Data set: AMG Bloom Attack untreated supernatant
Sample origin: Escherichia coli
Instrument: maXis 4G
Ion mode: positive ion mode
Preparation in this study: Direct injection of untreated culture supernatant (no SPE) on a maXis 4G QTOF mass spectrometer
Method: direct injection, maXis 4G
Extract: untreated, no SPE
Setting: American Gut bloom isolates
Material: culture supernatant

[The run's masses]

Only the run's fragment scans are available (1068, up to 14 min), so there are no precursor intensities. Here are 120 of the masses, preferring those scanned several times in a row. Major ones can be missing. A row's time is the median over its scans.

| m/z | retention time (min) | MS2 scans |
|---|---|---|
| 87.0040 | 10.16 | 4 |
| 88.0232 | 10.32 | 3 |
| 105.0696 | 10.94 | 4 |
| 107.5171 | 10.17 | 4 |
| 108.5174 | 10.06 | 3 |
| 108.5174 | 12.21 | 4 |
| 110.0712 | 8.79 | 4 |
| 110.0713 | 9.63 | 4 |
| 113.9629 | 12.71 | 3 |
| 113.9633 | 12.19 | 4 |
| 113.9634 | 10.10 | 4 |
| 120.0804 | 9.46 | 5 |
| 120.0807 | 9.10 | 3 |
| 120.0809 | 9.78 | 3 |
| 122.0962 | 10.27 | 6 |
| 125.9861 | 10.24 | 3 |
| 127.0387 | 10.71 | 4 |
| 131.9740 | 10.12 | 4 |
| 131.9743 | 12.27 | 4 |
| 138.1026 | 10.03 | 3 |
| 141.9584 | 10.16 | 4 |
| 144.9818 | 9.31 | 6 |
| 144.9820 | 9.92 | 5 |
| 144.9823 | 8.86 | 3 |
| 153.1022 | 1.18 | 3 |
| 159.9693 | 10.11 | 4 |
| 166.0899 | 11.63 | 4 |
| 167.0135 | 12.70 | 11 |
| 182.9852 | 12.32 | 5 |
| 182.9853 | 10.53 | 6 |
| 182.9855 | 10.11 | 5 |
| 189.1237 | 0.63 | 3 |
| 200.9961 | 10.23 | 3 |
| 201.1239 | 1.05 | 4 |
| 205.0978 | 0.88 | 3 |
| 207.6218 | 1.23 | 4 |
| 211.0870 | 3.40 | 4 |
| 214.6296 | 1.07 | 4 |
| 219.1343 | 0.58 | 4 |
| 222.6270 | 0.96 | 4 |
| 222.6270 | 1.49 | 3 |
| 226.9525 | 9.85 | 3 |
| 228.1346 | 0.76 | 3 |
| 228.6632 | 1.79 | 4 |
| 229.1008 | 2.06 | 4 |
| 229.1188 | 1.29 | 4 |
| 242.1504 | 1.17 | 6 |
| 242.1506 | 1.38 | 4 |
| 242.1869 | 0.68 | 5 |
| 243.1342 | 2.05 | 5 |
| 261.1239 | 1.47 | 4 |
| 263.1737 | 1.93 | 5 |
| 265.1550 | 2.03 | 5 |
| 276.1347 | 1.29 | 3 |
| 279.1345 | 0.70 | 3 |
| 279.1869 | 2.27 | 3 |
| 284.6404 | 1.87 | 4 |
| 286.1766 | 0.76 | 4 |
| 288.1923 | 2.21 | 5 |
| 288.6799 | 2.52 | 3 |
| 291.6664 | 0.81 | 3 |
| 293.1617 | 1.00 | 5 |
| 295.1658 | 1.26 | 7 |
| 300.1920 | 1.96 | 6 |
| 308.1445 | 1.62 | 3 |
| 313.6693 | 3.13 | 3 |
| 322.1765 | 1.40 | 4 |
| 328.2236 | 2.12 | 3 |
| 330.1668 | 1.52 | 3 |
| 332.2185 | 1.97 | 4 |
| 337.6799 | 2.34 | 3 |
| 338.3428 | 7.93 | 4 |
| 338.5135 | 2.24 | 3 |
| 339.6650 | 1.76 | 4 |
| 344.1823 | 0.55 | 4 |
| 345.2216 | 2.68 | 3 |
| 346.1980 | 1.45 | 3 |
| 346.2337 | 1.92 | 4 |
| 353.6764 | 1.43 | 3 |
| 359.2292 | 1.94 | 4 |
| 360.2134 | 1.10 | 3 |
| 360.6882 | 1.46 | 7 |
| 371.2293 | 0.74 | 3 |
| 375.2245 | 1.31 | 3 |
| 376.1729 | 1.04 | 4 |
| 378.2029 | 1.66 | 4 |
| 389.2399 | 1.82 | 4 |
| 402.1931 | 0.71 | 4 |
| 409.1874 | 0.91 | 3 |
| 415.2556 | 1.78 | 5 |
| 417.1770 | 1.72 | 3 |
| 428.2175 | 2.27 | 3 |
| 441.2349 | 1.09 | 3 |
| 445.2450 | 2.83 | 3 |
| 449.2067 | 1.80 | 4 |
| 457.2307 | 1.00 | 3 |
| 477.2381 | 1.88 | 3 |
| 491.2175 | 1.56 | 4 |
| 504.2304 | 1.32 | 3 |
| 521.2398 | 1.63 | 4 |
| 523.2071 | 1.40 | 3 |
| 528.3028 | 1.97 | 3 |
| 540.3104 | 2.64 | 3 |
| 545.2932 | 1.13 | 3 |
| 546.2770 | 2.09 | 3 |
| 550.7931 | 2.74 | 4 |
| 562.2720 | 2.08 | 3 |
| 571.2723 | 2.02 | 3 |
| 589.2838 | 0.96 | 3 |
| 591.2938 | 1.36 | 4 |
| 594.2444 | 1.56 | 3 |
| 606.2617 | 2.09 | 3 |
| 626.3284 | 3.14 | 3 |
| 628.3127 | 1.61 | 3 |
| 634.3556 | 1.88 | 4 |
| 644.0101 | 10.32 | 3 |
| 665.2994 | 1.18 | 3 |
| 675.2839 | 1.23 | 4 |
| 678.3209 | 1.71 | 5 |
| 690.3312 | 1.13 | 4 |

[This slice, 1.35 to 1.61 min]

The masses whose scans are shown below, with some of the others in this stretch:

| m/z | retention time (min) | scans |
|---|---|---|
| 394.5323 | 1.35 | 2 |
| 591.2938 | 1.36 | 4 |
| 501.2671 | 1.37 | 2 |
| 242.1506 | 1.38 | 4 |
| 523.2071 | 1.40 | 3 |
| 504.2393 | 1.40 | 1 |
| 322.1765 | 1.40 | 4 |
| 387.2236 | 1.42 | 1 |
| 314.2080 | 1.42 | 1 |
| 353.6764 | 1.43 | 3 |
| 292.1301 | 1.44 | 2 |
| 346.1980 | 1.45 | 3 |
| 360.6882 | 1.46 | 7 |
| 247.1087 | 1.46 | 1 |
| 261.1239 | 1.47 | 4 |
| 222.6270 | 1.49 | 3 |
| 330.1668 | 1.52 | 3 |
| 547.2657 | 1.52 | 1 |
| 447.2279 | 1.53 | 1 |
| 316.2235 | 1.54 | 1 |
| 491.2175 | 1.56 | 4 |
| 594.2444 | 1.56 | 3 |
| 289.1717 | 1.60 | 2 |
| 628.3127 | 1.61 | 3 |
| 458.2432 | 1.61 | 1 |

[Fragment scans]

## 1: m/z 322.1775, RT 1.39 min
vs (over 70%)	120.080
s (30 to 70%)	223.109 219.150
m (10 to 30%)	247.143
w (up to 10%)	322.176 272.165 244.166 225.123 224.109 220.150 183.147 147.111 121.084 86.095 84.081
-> [M+H]+ of C16H23N3O4; probably Val-Phe-Gly, CC(C)C(N)C(=O)NC(Cc1ccccc1)C(=O)NCC(=O)O or a near isomer. Confidence 0.77. Likely class: Polypeptides.
Peaks: 84.081 C5H10N+ | 120.080 C8H10N+ | 219.150 C13H19N2O+ (C3H5NO3 lost) | 223.109 C11H15N2O3+ (C5H9NO lost) | 247.143 C14H19N2O2+ (C2H5NO2 lost)

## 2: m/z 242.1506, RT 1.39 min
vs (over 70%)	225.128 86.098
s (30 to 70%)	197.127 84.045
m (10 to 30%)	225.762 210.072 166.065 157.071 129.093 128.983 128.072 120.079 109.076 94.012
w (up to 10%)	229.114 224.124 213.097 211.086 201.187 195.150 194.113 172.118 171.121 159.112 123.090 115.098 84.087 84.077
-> Likely formula C11H19N3O3 ([M+H]+, ion C11H20N3O3+).

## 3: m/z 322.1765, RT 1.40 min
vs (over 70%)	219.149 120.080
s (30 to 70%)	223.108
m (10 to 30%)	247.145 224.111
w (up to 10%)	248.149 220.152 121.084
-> [M+H]+ of C16H23N3O4; probably Val-Phe-Gly, CC(C)C(N)C(=O)NC(Cc1ccccc1)C(=O)NCC(=O)O or a near isomer. Confidence 0.79. Likely class: Polypeptides.
Peaks: 120.080 C8H10N+ | 219.149 C13H19N2O+ (C3H5NO3 lost) | 223.108 C11H15N2O3+ (C5H9NO lost) | 247.145 C14H19N2O2+ (C2H5NO2 lost)

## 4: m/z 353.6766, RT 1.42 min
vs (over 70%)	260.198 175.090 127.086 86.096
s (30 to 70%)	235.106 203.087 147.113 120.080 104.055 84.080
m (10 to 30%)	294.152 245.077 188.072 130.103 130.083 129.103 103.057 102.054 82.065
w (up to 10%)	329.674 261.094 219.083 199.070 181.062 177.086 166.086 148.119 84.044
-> By mass alone: 147.113 C6H15N2O2+, 129.103 C6H13N2O+, 102.054 C4H8NO2+, 86.096 C5H12N+, 84.080 C5H10N+, 84.044 C4H6NO+, 82.065 C5H8N+.

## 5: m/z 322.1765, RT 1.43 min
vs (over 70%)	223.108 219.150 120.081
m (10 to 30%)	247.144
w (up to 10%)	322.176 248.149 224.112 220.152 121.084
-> [M+H]+ of C16H23N3O4; probably Val-Phe-Gly, CC(C)C(N)C(=O)NC(Cc1ccccc1)C(=O)NCC(=O)O or a near isomer. Confidence 0.79. Likely class: Polypeptides.
Peaks: 120.081 C8H10N+ | 219.150 C13H19N2O+ (C3H5NO3 lost) | 223.108 C11H15N2O3+ (C5H9NO lost) | 247.144 C14H19N2O2+ (C2H5NO2 lost) | 322.176 C16H24N3O4+ (precursor)

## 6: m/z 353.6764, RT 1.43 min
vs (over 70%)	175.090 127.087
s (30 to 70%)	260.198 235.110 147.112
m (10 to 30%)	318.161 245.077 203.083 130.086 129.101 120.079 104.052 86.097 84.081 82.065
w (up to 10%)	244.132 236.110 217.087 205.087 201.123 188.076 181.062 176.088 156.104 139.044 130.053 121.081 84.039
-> By mass alone: 147.112 C6H15N2O2+, 86.097 C5H12N+, 84.081 C5H10N+, 82.065 C5H8N+.

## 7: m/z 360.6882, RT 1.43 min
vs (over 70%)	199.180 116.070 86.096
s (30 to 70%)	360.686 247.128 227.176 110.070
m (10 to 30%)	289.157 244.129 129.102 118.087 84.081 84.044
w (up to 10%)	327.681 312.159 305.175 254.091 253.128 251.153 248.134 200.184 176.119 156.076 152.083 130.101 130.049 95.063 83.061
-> By mass alone: 156.076 C6H10N3O2+, 118.087 C5H12NO2+, 116.070 C5H10NO2+, 86.096 C5H12N+, 84.081 C5H10N+, 84.044 C4H6NO+.

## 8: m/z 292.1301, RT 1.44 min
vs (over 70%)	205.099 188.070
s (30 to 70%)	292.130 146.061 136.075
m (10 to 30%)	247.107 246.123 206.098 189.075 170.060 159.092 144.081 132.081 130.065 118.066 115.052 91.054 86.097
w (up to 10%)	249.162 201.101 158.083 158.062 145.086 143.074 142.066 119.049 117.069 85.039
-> [M+H]+ of C14H17N3O4; probably NC(CO)C(=O)NC(Cc1c[nH]c2ccccc12)C(=O)O or a near isomer. Confidence 0.73. Likely class: Carboxylic acids and derivatives.
Peaks: 85.039 C3H5N2O+ | 86.097 C5H12N+ | 91.054 C7H7+ | 118.066 C8H8N+ (C6H10N2O4 lost) | 119.049 C8H7O+ (C6H11N3O3 lost) | 130.065 C9H8N+ (C5H10N2O4 lost) | 132.081 C9H10N+ (C5H8N2O4 lost) | 136.075 C8H10NO+ (C6H8N2O3 lost) | 142.066 C10H8N+ (C4H10N2O4 lost) | 144.081 C10H10N+ (C4H8N2O4 lost) | 146.061 C9H8NO+ (C5H10N2O3 lost) | 159.092 C10H11N2+ (C4H7NO4 lost) | 170.060 C11H8NO+ (C3H10N2O3 lost) | 188.070 C11H10NO2+ (C3H8N2O2 lost) | 201.101 C12H13N2O+ (C2H5NO3 lost) | 246.123 C13H16N3O2+ (CH2O2 lost) | 247.107 C13H15N2O3+ (CH3NO lost) | 292.130 C14H18N3O4+ (precursor)

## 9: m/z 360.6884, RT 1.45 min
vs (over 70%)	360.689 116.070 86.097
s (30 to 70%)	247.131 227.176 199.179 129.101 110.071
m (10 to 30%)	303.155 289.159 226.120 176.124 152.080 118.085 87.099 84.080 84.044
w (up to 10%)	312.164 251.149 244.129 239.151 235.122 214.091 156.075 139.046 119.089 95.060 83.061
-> By mass alone: 116.070 C5H10NO2+, 110.071 C5H8N3+, 95.060 C5H7N2+, 86.097 C5H12N+, 84.080 C5H10N+, 84.044 C4H6NO+, 83.061 C4H7N2+.

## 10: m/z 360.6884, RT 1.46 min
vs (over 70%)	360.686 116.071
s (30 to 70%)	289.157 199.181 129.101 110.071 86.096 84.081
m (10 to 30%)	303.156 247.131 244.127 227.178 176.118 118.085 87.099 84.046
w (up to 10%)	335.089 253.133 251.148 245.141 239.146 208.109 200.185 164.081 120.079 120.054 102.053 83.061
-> By mass alone: 116.071 C5H10NO2+, 86.096 C5H12N+, 84.081 C5H10N+, 83.061 C4H7N2+.

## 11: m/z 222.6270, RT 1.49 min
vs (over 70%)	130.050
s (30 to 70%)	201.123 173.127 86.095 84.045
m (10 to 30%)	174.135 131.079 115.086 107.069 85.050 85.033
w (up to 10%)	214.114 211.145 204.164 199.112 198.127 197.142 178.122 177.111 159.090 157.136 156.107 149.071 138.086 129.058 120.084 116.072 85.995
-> Unassigned.

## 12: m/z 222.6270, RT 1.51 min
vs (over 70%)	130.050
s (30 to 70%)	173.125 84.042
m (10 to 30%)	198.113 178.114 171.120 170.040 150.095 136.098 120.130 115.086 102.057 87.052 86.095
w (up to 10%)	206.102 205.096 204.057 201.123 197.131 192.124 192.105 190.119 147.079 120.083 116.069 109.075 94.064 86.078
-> No confident match or formula.

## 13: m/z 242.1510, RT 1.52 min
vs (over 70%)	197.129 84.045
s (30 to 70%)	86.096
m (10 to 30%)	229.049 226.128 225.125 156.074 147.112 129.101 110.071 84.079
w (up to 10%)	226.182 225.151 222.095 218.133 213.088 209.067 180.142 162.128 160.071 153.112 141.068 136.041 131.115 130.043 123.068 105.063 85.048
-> Likely formula C11H19N3O3 ([M+H]+, ion C11H20N3O3+). Confidence 0.85. Likely class: Carboxylic acids and derivatives.
Ranked candidates for C11H19N3O3 [M+H]+: CC(C)CC1NC(=O)C(CCC(N)=O)NC1=O 0.13 | CCC(C)C(NC(=O)C1CCC(=O)N1)C(N)=O (in silico) 0.08 | CC(C)CNC(=O)CNC1CCC(=O)NC1=O 0.06 | CC(C)CC(NC(=O)C1CCC(=O)N1)C(N)=O 0.05 | none of these 0.68
Peaks: 84.045 C4H6NO+ (C7H14N2O2 lost) | 86.096 C5H12N+ (C6H8N2O3 lost) | 110.071 C5H8N3+ (C6H12O3 lost) | 129.101 C6H13N2O+ (C5H7NO2 lost) | 147.112 C6H15N2O2+ (C5H5NO lost) | 160.071 C5H10N3O3+ (C6H10 lost) | 197.129 C10H17N2O2+ (CH3NO lost) | 225.125 C11H17N2O3+ (NH3 lost)

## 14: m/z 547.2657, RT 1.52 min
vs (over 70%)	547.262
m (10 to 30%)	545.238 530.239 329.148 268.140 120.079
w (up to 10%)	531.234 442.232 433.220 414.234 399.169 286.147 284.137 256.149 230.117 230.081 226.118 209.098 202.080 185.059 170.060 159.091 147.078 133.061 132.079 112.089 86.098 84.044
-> Neutral losses: NH3 to 530.239. By mass alone: 159.091 C10H11N2+, 84.044 C4H6NO+.

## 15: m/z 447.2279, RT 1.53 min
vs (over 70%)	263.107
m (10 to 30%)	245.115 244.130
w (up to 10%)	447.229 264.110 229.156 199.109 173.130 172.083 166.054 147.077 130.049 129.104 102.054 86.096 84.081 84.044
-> Best ion formula, uncertain: C19H35N4O6S+. Confidence 0.63.
Peaks: 86.096 C5H12N+ | 147.077 C5H11N2O3+ | 166.054 C5H12NO3S+ | 245.115 C13H15N3O2+• | 263.107 C10H19N2O4S+ (C9H16N2O2 lost) | 447.229 C19H35N4O6S+ (precursor)

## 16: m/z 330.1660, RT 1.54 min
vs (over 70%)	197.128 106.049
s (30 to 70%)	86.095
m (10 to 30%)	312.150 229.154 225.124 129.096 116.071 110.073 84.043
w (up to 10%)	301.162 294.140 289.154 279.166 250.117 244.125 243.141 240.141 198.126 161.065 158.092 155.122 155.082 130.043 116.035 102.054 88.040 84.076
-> Best ion formula, uncertain: C14H24N3O6+. Confidence 0.60.
Peaks: 86.095 C5H12N+ | 88.040 C3H6NO2+ | 102.054 C4H8NO2+ | 106.049 C3H8NO3+ | 116.035 C4H6NO3+ | 116.071 C5H10NO2+ | 155.082 C7H11N2O2+ (C7H13NO4 lost) | 158.092 C6H12N3O2+ (C8H12O4 lost) | 197.128 C10H17N2O2+ (C4H7NO4 lost) | 225.124 C11H17N2O3+ (C3H7NO3 lost) | 229.154 C11H21N2O3+ (C3H3NO3 lost) | 250.117 C12H16N3O3+

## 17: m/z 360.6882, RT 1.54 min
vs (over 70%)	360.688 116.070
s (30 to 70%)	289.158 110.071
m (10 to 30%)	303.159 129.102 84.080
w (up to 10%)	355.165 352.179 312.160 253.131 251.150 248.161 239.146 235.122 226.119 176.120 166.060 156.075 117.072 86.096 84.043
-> By mass alone: 116.070 C5H10NO2+, 110.071 C5H8N3+, 86.096 C5H12N+, 84.080 C5H10N+.

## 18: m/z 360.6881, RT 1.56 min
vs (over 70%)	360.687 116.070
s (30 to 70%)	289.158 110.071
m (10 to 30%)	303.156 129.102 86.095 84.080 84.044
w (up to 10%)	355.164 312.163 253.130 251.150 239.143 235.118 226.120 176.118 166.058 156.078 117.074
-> By mass alone: 116.070 C5H10NO2+, 110.071 C5H8N3+, 86.095 C5H12N+, 84.080 C5H10N+, 84.044 C4H6NO+.

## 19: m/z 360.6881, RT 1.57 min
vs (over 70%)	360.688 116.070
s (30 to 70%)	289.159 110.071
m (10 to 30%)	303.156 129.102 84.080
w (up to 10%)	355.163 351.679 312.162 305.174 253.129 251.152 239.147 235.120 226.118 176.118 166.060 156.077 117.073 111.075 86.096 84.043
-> By mass alone: 116.070 C5H10NO2+, 86.096 C5H12N+, 84.080 C5H10N+.

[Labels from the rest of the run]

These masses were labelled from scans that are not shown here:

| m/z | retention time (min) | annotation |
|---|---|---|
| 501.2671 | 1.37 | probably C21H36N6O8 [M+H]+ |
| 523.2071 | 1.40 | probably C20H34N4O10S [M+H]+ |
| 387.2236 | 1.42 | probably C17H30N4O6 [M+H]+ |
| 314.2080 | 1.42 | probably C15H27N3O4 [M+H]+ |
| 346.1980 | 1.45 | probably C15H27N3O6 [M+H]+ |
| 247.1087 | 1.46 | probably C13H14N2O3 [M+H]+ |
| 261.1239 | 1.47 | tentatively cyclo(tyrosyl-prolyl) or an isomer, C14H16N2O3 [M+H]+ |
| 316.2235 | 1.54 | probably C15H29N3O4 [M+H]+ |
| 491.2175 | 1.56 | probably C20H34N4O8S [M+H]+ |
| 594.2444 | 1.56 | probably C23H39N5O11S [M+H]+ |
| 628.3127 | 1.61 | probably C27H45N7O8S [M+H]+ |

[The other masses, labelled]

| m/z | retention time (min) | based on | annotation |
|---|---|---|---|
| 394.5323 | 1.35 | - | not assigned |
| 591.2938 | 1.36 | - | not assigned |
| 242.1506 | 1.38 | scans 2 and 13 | probably C11H19N3O3 [M+H]+ |
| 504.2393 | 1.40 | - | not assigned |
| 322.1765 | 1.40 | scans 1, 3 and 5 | likely Val-Phe-Gly or an isomer, C16H23N3O4 [M+H]+ |
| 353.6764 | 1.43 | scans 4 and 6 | not assigned |
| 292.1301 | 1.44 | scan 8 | likely NC(CO)C(=O)NC(Cc1c[nH]c2ccccc12)C(=O)O or an isomer, C14H17N3O4 [M+H]+ |
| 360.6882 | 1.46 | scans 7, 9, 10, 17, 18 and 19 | not assigned |
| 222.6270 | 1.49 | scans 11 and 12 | not assigned |
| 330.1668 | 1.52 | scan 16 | tentatively C14H24N3O6+ |
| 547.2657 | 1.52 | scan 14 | not assigned |
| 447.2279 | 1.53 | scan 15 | tentatively C19H35N4O6S+ |
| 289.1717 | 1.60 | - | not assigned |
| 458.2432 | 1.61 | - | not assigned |